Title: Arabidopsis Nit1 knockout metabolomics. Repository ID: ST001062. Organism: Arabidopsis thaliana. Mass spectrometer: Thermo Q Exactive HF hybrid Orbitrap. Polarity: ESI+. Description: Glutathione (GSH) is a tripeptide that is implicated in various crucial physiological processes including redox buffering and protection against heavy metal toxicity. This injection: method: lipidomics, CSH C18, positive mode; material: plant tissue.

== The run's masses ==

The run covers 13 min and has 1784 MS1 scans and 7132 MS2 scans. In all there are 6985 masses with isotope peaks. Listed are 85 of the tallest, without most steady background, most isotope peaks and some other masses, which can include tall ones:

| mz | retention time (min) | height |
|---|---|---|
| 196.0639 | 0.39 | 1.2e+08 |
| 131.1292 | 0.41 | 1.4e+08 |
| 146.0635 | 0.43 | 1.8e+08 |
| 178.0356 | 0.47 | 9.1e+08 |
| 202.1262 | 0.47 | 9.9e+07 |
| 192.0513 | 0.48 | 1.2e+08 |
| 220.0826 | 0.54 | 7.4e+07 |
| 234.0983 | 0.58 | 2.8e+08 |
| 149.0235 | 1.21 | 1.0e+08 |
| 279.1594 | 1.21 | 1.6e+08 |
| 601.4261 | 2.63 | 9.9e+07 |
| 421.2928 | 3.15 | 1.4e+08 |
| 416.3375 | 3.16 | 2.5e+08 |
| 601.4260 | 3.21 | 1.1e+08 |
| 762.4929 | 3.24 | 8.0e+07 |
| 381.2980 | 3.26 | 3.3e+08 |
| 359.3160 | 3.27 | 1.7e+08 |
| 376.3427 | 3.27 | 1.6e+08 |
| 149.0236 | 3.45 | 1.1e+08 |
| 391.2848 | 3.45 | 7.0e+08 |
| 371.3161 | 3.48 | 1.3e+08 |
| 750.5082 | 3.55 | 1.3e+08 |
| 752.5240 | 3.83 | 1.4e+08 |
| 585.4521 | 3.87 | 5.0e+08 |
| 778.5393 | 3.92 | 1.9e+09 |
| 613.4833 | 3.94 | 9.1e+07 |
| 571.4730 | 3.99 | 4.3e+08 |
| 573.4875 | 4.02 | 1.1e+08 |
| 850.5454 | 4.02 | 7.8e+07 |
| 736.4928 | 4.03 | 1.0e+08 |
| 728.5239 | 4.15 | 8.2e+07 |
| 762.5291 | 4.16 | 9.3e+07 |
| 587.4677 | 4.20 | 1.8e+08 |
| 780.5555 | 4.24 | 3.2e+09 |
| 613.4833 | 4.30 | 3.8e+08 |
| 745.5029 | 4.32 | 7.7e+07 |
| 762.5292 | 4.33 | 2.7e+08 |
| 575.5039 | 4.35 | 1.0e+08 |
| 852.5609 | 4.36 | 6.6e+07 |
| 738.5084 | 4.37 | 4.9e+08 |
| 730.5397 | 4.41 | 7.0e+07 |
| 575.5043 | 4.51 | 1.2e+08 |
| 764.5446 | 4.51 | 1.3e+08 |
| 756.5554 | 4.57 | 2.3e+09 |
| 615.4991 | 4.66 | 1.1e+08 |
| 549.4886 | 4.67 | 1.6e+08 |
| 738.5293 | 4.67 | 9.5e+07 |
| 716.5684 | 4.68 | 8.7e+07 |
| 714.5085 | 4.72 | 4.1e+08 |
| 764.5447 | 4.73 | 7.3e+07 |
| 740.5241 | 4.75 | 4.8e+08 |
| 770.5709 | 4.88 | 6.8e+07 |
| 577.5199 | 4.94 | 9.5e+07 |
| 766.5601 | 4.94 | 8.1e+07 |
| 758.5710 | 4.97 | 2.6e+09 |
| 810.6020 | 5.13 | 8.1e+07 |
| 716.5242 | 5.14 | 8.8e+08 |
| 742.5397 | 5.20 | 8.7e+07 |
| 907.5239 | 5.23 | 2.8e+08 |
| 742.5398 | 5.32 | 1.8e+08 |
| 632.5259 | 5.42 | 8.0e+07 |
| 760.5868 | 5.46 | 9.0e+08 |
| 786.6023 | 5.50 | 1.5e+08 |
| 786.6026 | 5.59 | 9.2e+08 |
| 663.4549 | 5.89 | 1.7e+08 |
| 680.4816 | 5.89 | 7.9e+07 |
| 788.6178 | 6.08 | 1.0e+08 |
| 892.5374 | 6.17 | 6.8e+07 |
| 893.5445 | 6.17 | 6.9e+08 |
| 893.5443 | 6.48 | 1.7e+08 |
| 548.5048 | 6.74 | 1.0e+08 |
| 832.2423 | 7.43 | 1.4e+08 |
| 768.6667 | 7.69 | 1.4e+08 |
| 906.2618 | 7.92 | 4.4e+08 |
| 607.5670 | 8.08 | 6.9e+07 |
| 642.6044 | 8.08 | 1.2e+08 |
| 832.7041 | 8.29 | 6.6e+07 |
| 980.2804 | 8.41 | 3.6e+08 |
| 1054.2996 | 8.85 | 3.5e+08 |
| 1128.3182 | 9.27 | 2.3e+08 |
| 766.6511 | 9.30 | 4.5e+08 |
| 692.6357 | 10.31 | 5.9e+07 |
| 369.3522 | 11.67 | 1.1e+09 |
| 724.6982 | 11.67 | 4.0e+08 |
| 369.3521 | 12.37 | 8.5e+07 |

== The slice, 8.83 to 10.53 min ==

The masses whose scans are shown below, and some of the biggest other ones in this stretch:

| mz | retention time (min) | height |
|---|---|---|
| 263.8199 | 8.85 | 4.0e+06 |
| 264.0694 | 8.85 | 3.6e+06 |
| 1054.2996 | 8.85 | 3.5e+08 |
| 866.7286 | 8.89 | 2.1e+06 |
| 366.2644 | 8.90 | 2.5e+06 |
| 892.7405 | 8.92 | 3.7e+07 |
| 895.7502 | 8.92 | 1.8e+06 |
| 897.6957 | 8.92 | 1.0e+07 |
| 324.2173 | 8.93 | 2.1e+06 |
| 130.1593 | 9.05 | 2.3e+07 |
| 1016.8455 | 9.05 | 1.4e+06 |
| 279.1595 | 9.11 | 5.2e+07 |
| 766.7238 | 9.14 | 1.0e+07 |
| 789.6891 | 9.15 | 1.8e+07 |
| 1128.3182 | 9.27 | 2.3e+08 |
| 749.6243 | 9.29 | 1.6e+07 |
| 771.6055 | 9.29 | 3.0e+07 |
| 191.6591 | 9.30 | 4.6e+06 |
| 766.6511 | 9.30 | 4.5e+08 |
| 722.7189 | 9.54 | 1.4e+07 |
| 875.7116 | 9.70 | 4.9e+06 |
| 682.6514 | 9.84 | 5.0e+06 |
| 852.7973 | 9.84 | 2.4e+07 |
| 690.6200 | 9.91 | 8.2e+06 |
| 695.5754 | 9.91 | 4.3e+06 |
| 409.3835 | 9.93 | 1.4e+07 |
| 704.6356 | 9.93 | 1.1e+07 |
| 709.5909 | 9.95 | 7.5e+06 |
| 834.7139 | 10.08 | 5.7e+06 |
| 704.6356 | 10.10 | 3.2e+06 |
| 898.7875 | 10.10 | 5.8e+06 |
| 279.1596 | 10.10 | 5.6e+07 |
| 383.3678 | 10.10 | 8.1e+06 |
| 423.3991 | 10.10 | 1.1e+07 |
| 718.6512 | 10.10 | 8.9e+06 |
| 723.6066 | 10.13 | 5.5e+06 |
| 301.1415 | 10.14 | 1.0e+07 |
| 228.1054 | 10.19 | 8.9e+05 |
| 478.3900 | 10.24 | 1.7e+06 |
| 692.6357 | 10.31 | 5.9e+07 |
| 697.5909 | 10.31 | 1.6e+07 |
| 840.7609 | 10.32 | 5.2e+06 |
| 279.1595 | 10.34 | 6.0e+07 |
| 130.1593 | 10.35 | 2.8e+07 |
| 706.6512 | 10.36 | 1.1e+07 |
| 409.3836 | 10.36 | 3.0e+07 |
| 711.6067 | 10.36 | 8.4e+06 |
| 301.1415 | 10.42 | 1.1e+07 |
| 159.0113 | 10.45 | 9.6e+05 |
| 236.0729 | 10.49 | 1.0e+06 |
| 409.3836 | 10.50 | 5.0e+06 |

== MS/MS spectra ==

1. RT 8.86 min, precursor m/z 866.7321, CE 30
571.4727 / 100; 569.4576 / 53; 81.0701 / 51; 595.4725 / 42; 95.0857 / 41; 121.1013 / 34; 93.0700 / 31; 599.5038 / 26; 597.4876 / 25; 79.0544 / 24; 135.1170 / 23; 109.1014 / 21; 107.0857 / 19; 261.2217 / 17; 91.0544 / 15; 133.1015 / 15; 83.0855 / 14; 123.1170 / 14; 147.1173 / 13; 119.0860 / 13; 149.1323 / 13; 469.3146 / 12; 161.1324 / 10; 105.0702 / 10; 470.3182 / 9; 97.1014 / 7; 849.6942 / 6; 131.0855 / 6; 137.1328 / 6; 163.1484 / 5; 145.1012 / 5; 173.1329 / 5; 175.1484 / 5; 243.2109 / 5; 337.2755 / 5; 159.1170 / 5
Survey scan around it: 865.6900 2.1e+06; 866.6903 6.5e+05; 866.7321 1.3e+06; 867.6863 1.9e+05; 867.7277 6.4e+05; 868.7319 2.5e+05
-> Low-mass fragments fit 173.1329 C13H17+, 163.1484 C12H19+, 161.1324 C12H17+, 159.1170 C12H15+, 149.1323 C11H17+, 147.1173 C11H15+, 145.1012 C11H13+, 137.1328 C10H17+, 135.1170 C10H15+, 133.1015 C10H13+, 131.0855 C10H11+, 123.1170 C9H15+, 121.1013 C9H13+, 119.0860 C9H11+, 109.1014 C8H13+, 107.0857 C8H11+, 105.0702 C8H9+, 97.1014 C7H13+, 95.0857 C7H11+, 93.0700 C7H9+, 91.0544 C7H7+, 83.0855 C6H11+, 81.0701 C6H9+, 79.0544 C6H7+. No confident formula. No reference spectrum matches.

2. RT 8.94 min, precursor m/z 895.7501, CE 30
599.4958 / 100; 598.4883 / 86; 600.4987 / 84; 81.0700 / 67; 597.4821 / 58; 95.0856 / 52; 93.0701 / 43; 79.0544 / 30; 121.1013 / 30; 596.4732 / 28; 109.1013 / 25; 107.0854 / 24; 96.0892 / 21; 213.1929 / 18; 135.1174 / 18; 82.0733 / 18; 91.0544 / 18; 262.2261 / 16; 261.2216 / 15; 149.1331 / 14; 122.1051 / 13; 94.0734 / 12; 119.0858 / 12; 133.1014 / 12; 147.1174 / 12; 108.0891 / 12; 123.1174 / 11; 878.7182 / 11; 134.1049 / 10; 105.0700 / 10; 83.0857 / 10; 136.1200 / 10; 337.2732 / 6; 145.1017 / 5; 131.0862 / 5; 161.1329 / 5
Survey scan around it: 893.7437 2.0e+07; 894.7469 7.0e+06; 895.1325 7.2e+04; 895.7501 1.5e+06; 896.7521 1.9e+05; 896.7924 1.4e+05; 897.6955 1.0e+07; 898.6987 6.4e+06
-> Low-mass fragments fit 161.1329 C12H17+, 149.1331 C11H17+, 147.1174 C11H15+, 145.1017 C11H13+, 135.1174 C10H15+, 133.1014 C10H13+, 131.0862 C10H11+, 123.1174 C9H15+, 121.1013 C9H13+, 119.0858 C9H11+, 109.1013 C8H13+, 107.0854 C8H11+, 105.0700 C8H9+, 95.0856 C7H11+, 93.0701 C7H9+, 91.0544 C7H7+, 83.0857 C6H11+, 81.0700 C6H9+, 79.0544 C6H7+. Often a marker: 91.0544 (benzyl or tropylium); isomers are possible. No confident formula. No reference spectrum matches. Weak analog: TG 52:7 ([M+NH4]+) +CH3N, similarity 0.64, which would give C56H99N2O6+.

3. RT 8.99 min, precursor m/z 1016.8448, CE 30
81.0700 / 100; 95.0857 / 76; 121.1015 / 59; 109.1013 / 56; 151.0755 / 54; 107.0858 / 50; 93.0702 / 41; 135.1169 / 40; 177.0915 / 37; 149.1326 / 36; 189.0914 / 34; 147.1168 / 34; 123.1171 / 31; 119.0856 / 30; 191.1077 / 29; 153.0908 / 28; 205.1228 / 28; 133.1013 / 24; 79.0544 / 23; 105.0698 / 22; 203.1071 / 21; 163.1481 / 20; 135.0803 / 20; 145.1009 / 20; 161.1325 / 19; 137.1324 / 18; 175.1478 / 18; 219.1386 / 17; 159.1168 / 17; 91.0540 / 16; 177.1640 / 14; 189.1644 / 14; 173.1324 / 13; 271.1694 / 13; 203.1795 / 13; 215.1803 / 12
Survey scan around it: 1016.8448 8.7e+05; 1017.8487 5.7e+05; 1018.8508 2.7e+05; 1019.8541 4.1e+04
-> Low-mass fragments fit 173.1324 C13H17+, 163.1481 C12H19+, 161.1325 C12H17+, 159.1168 C12H15+, 151.0755 C9H11O2+, 149.1326 C11H17+, 147.1168 C11H15+, 137.1324 C10H17+, 135.1169 C10H15+, 135.0803 C9H11O+, 133.1013 C10H13+, 123.1171 C9H15+, 121.1015 C9H13+, 119.0856 C9H11+, 109.1013 C8H13+, 107.0858 C8H11+, 105.0698 C8H9+, 95.0857 C7H11+, 93.0702 C7H9+, 91.0540 C7H7+, 81.0700 C6H9+, 79.0544 C6H7+. Often a marker: 91.0540 (benzyl or tropylium); isomers are possible. No confident formula. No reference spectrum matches.

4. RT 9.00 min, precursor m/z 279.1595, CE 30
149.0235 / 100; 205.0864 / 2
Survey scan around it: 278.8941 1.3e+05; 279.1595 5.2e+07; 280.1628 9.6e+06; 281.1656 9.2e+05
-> [M+H]+ of C16H22O4; a weak lead is Dibutyl phthalate, CCCCOC(=O)c1ccccc1C(=O)OCCCC or something close to it. (p = 0.61). Class: Benzene and substituted derivatives.
Assigned peaks: 149.0235: C8H5O3+
Ranked candidates for C16H22O4 [M+H]+: Dibutyl phthalate, CCCCOC(=O)c1ccccc1C(=O)OCCCC 0.48 | Diisobutyl phthalate, CC(C)COC(=O)c1ccccc1C(=O)OCC(C)C 0.06 | Octyl hydrogen phthalate, CCCCCCCCOC(=O)c1ccccc1C(=O)O 0.05 | Butyl isobutyl phthalate, CCCCOC(=O)c1ccccc1C(=O)OCC(C)C 0.03 | something else 0.38

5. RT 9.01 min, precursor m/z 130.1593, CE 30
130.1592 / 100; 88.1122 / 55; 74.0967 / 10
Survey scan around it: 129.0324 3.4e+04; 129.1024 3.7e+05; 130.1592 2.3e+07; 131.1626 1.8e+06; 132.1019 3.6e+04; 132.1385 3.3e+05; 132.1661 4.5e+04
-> Ion formula C8H20N+; adduct and structure open. (p = 1.00). Class: Organonitrogen compounds.
Assigned peaks: 74.0967: C4H12N+ | 88.1122: C5H14N+ | 130.1592: C8H20N+ precursor

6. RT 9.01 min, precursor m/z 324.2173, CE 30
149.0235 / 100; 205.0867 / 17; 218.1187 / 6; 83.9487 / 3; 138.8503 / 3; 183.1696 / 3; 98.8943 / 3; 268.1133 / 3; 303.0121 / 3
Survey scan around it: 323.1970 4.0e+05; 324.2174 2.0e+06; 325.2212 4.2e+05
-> [M+NH4]+ of C18H26O4; a weak lead is 2-O-(3-methylbutyl) 1-O-pentyl benzene-1,2-dicarboxylate, CCCCCOC(=O)c1ccccc1C(=O)OCCC(C)C or something close to it. (p = 0.51). Class: Benzene and substituted derivatives.
Assigned peaks: 149.0235: C8H5O3+

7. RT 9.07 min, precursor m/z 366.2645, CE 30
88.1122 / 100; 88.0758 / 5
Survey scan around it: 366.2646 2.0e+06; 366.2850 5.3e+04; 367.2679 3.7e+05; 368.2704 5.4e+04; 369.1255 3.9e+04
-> Tentative composition C21H36NO4+. (p = 0.76).
Assigned peaks: 88.0758: C4H10NO+ | 88.1122: C5H14N+

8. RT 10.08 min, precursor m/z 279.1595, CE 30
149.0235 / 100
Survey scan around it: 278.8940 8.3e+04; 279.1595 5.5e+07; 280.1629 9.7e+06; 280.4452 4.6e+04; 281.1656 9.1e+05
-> [M+H]+ of C16H22O4; a weak lead is Dibutyl phthalate, CCCCOC(=O)c1ccccc1C(=O)OCCCC or something close to it. (p = 0.61). Class: Benzene and substituted derivatives.
Assigned peaks: 149.0235: C8H5O3+
Ranked candidates for C16H22O4 [M+H]+: Dibutyl phthalate, CCCCOC(=O)c1ccccc1C(=O)OCCCC 0.47 | Diisobutyl phthalate, CC(C)COC(=O)c1ccccc1C(=O)OCC(C)C 0.06 | Octyl hydrogen phthalate, CCCCCCCCOC(=O)c1ccccc1C(=O)O 0.05 | something else 0.42

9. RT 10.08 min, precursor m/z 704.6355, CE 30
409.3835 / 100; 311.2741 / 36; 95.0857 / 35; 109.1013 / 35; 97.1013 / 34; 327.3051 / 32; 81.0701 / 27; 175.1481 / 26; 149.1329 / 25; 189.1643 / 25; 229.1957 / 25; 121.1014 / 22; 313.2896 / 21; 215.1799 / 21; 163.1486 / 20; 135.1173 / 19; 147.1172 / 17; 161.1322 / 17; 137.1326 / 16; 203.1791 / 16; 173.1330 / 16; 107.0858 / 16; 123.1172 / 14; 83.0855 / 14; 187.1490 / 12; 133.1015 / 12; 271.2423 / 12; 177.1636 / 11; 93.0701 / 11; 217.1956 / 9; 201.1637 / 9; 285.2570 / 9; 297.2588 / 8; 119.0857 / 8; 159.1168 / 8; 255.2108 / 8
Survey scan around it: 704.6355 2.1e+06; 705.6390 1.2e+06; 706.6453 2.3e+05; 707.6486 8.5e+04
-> Likely formula C48H78O2 ([M+NH4]+, ion C48H82NO2+). (p = 0.78).
Assigned peaks: 81.0701: C6H9+ | 83.0855: C6H11+ | 93.0701: C7H9+ | 95.0857: C7H11+ | 97.1013: C7H13+ | 107.0858: C8H11+ | 109.1013: C8H13+ | 119.0857: C9H11+ | 121.1014: C9H13+ | 123.1172: C9H15+ | 133.1015: C10H13+ | 135.1173: C10H15+ | 137.1326: C10H17+ | 147.1172: C11H15+ | 149.1329: C11H17+ | 159.1168: C12H15+ | 161.1322: C12H17+ | 163.1486: C12H19+ | 173.1330: C13H17+ | 175.1481: C13H19+ | 177.1636: C13H21+ | 187.1490: C14H19+ | 189.1643: C14H21+ | 201.1637: C15H21+ | 203.1791: C15H23+ | 215.1799: C16H23+ | 217.1956: C16H25+ | 229.1957: C17H25+ | 255.2108: C19H27+ | 271.2423: C20H31+ | 297.2588: C22H33+ | 311.2741: C23H35+ | 313.2896: C23H37+ | 327.3051: C24H39+ | 409.3835: C30H49+
Ranked candidates for C48H78O2 [M+NH4]+: C=C(CCC(C)C1CCC2(C)C3CCC4C(C)C(OC(=O)CCCCCCCC=CCC=CCC=CCC)CCC45CC35CCC12C)C(C)C 0.08 | C=C(C)C(CC)CCC(C)C1CCC2=C3CCC4C(C)C(OC(=O)CCCCCCCC=CCC=CCC=CCC)CCC4(C)C3CCC21C (in silico) 0.04 | something else 0.88

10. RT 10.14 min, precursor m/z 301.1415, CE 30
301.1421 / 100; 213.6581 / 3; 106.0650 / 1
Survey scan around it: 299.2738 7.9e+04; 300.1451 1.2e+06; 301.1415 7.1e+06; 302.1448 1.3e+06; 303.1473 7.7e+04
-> Tentative composition C16H22NaO4+. This scan alone may not settle the call.

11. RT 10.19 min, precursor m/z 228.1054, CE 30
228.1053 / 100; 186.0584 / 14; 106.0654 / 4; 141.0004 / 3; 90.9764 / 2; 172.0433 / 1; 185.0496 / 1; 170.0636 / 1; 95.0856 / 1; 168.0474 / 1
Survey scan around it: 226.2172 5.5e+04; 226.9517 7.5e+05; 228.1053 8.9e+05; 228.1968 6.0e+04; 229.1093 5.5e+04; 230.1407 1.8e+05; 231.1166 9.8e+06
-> Neutral losses: C3H6 to 186.0584, C4H8 to 172.0433. Formula candidates: C11H18NO2S+ 0.78. Top candidate: [M+H]+ of C11H17NO2S. Assuming C11H18NO2S+: assigned ions: 186.0584 C8H12NO2S+, 172.0433 C7H10NO2S+, 170.0636 C8H12NOS+, 168.0474 C8H10NOS+, 141.0004 C6H5O2S+, 106.0654 C7H8N+, 95.0856 C7H11+. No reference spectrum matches.

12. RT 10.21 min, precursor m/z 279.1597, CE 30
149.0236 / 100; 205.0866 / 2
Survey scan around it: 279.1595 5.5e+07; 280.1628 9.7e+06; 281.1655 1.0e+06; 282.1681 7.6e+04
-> [M+H]+ of C16H22O4; a weak lead is Dibutyl phthalate, CCCCOC(=O)c1ccccc1C(=O)OCCCC or something close to it. (p = 0.61).
Assigned peaks: 149.0236: C8H5O3+
Ranked candidates for C16H22O4 [M+H]+: Dibutyl phthalate, CCCCOC(=O)c1ccccc1C(=O)OCCCC 0.47 | Diisobutyl phthalate, CC(C)COC(=O)c1ccccc1C(=O)OCC(C)C 0.06 | Octyl hydrogen phthalate, CCCCCCCCOC(=O)c1ccccc1C(=O)O 0.05 | something else 0.42

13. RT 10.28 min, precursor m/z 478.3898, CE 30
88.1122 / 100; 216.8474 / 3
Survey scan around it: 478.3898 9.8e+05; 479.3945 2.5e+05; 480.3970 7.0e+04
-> Ion formula C29H52NO4+; adduct and structure open. (p = 0.91). Class: Steroids and steroid derivatives.
Assigned peaks: 88.1122: C5H14N+

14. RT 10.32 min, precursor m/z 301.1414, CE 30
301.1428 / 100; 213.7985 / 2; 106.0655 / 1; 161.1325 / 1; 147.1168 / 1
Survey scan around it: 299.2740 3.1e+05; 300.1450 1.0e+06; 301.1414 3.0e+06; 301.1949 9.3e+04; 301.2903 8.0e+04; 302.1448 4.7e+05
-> Ion formula C16H22NaO4+; adduct and structure open. This scan alone may not settle the call.

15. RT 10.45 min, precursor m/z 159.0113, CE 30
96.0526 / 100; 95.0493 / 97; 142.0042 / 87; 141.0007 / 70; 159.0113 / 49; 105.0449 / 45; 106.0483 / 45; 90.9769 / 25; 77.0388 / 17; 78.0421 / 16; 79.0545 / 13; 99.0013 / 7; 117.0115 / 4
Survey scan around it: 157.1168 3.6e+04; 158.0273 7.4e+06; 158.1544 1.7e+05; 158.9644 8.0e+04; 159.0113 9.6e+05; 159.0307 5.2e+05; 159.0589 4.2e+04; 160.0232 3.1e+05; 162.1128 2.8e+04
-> Ion formula C6H7O3S+; adduct and structure open. Much of the strong signal is not assigned to this ion.

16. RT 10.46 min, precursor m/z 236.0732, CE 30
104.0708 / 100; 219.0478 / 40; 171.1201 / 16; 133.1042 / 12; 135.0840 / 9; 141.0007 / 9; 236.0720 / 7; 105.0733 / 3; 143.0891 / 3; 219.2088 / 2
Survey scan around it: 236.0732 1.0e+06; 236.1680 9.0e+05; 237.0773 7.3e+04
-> Neutral losses: NH3 to 219.0478. Low-mass fragments fit 104.0708 C4H10NO2+. No confident formula. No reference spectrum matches.

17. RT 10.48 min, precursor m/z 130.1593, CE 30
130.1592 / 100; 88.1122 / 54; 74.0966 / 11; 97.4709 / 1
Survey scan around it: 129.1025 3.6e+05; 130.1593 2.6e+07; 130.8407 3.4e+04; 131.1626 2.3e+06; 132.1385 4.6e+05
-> Ion formula C8H20N+; adduct and structure open. (p = 1.00). Class: Organonitrogen compounds.
Assigned peaks: 74.0966: C4H12N+ | 88.1122: C5H14N+ | 130.1592: C8H20N+ precursor

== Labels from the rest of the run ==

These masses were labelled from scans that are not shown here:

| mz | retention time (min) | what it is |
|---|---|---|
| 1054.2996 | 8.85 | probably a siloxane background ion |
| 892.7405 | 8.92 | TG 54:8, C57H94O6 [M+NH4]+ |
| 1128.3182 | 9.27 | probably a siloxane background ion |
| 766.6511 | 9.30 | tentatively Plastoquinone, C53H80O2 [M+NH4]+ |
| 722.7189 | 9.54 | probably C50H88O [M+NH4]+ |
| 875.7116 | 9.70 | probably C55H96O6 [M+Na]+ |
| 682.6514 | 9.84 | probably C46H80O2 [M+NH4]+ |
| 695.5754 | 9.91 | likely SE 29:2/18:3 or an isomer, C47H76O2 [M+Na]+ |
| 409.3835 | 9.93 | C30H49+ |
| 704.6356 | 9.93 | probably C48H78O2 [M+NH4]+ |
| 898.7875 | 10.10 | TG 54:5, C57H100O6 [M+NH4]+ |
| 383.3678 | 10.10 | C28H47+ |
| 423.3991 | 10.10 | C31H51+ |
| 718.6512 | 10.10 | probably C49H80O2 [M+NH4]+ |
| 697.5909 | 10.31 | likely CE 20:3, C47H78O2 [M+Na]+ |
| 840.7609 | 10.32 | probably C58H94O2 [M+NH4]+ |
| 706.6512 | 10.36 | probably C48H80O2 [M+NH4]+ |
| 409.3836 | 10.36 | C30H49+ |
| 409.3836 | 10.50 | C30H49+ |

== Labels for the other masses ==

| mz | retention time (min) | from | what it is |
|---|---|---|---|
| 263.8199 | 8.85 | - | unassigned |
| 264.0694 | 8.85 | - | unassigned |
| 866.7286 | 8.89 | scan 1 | unassigned |
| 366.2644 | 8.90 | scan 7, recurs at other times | tentatively C21H36NO4+ (perhaps background, or a peak's tail) |
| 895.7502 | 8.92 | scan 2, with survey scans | probably an isotope peak of 892.7405 |
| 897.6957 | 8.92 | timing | probably [M+Na]+ of the molecule that gives 892.7405 (TG 54:8) |
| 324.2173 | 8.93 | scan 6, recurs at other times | tentatively 2-O-(3-methylbutyl) 1-O-pentyl benzene-1,2-dicarboxylate or an isomer, C18H26O4 [M+NH4]+, usually a lab contaminant (perhaps background, or a peak's tail) |
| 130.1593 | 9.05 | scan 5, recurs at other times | C8H20N+ (perhaps background, or a peak's tail) |
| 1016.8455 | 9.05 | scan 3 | unassigned |
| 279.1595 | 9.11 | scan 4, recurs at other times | tentatively Dibutyl phthalate or an isomer, C16H22O4 [M+H]+, usually a lab contaminant (perhaps background, or a peak's tail) |
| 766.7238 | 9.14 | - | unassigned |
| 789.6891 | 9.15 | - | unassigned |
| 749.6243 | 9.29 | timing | probably [M+H]+ of the molecule that gives 766.6511 (tentatively Plastoquinone) |
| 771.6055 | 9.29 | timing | probably [M+Na]+ of the molecule that gives 766.6511 (tentatively Plastoquinone) |
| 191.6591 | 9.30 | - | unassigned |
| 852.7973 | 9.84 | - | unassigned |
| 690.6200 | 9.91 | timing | probably [M+NH4]+ of the molecule that gives 695.5754 (likely SE 29:2/18:3 or an isomer) |
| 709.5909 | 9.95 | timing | probably [M+Na]+ of the molecule that gives 704.6356 (C48H78O2) |
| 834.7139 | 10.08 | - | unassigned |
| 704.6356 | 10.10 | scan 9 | probably C48H78O2 [M+NH4]+ |
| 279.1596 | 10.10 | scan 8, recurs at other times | tentatively Dibutyl phthalate or an isomer, C16H22O4 [M+H]+, usually a lab contaminant (perhaps background, or a peak's tail) |
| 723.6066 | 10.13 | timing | probably [M+Na]+ of the molecule that gives 718.6512 (C49H80O2) |
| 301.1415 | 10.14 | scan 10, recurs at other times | tentatively C16H22NaO4+ (perhaps background, or a peak's tail) |
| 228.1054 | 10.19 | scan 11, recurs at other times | unassigned (perhaps background, or a peak's tail) |
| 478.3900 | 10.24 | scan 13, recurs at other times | C29H52NO4+ (perhaps background, or a peak's tail) |
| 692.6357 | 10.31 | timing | probably [M+NH4]+ of the molecule that gives 697.5909 (likely CE 20:3) |
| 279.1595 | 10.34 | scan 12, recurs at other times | tentatively Dibutyl phthalate or an isomer, C16H22O4 [M+H]+, usually a lab contaminant (perhaps background, or a peak's tail) |
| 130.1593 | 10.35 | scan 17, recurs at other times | C8H20N+ (perhaps background, or a peak's tail) |
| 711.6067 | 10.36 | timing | probably [M+Na]+ of the molecule that gives 706.6512 (C48H80O2) |
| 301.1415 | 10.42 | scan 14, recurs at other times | probably C16H22NaO4+ (perhaps background, or a peak's tail) |
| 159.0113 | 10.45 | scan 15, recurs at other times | probably C6H7O3S+ (the spectrum may be mixed) (perhaps background, or a peak's tail) |
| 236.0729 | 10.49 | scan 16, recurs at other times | unassigned (perhaps background, or a peak's tail) |

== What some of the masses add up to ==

- At 8.92 min, 2 masses probably come from one molecule, TG 54:8 (C57H94O6): 892.7405 [M+NH4]+ and 897.6957 [M+Na]+.
- At 9.30 min, 3 masses probably come from one molecule, tentatively Plastoquinone (C53H80O2): 766.6511 [M+NH4]+, 749.6243 [M+H]+ and 771.6055 [M+Na]+.
- At 9.91 min, 2 masses probably come from one molecule, likely SE 29:2/18:3 or an isomer (C47H76O2): 695.5754 [M+Na]+ and 690.6200 [M+NH4]+.
- At 9.93 min, 2 masses probably come from one molecule, C48H78O2: 704.6356 [M+NH4]+ and 709.5909 [M+Na]+.
- At 10.10 min, 2 masses probably come from one molecule, C49H80O2: 718.6512 [M+NH4]+ and 723.6066 [M+Na]+.
- At 10.31 min, 2 masses probably come from one molecule, likely CE 20:3 (C47H78O2): 697.5909 [M+Na]+ and 692.6357 [M+NH4]+.
- At 10.36 min, 2 masses probably come from one molecule, C48H80O2: 706.6512 [M+NH4]+ and 711.6067 [M+Na]+.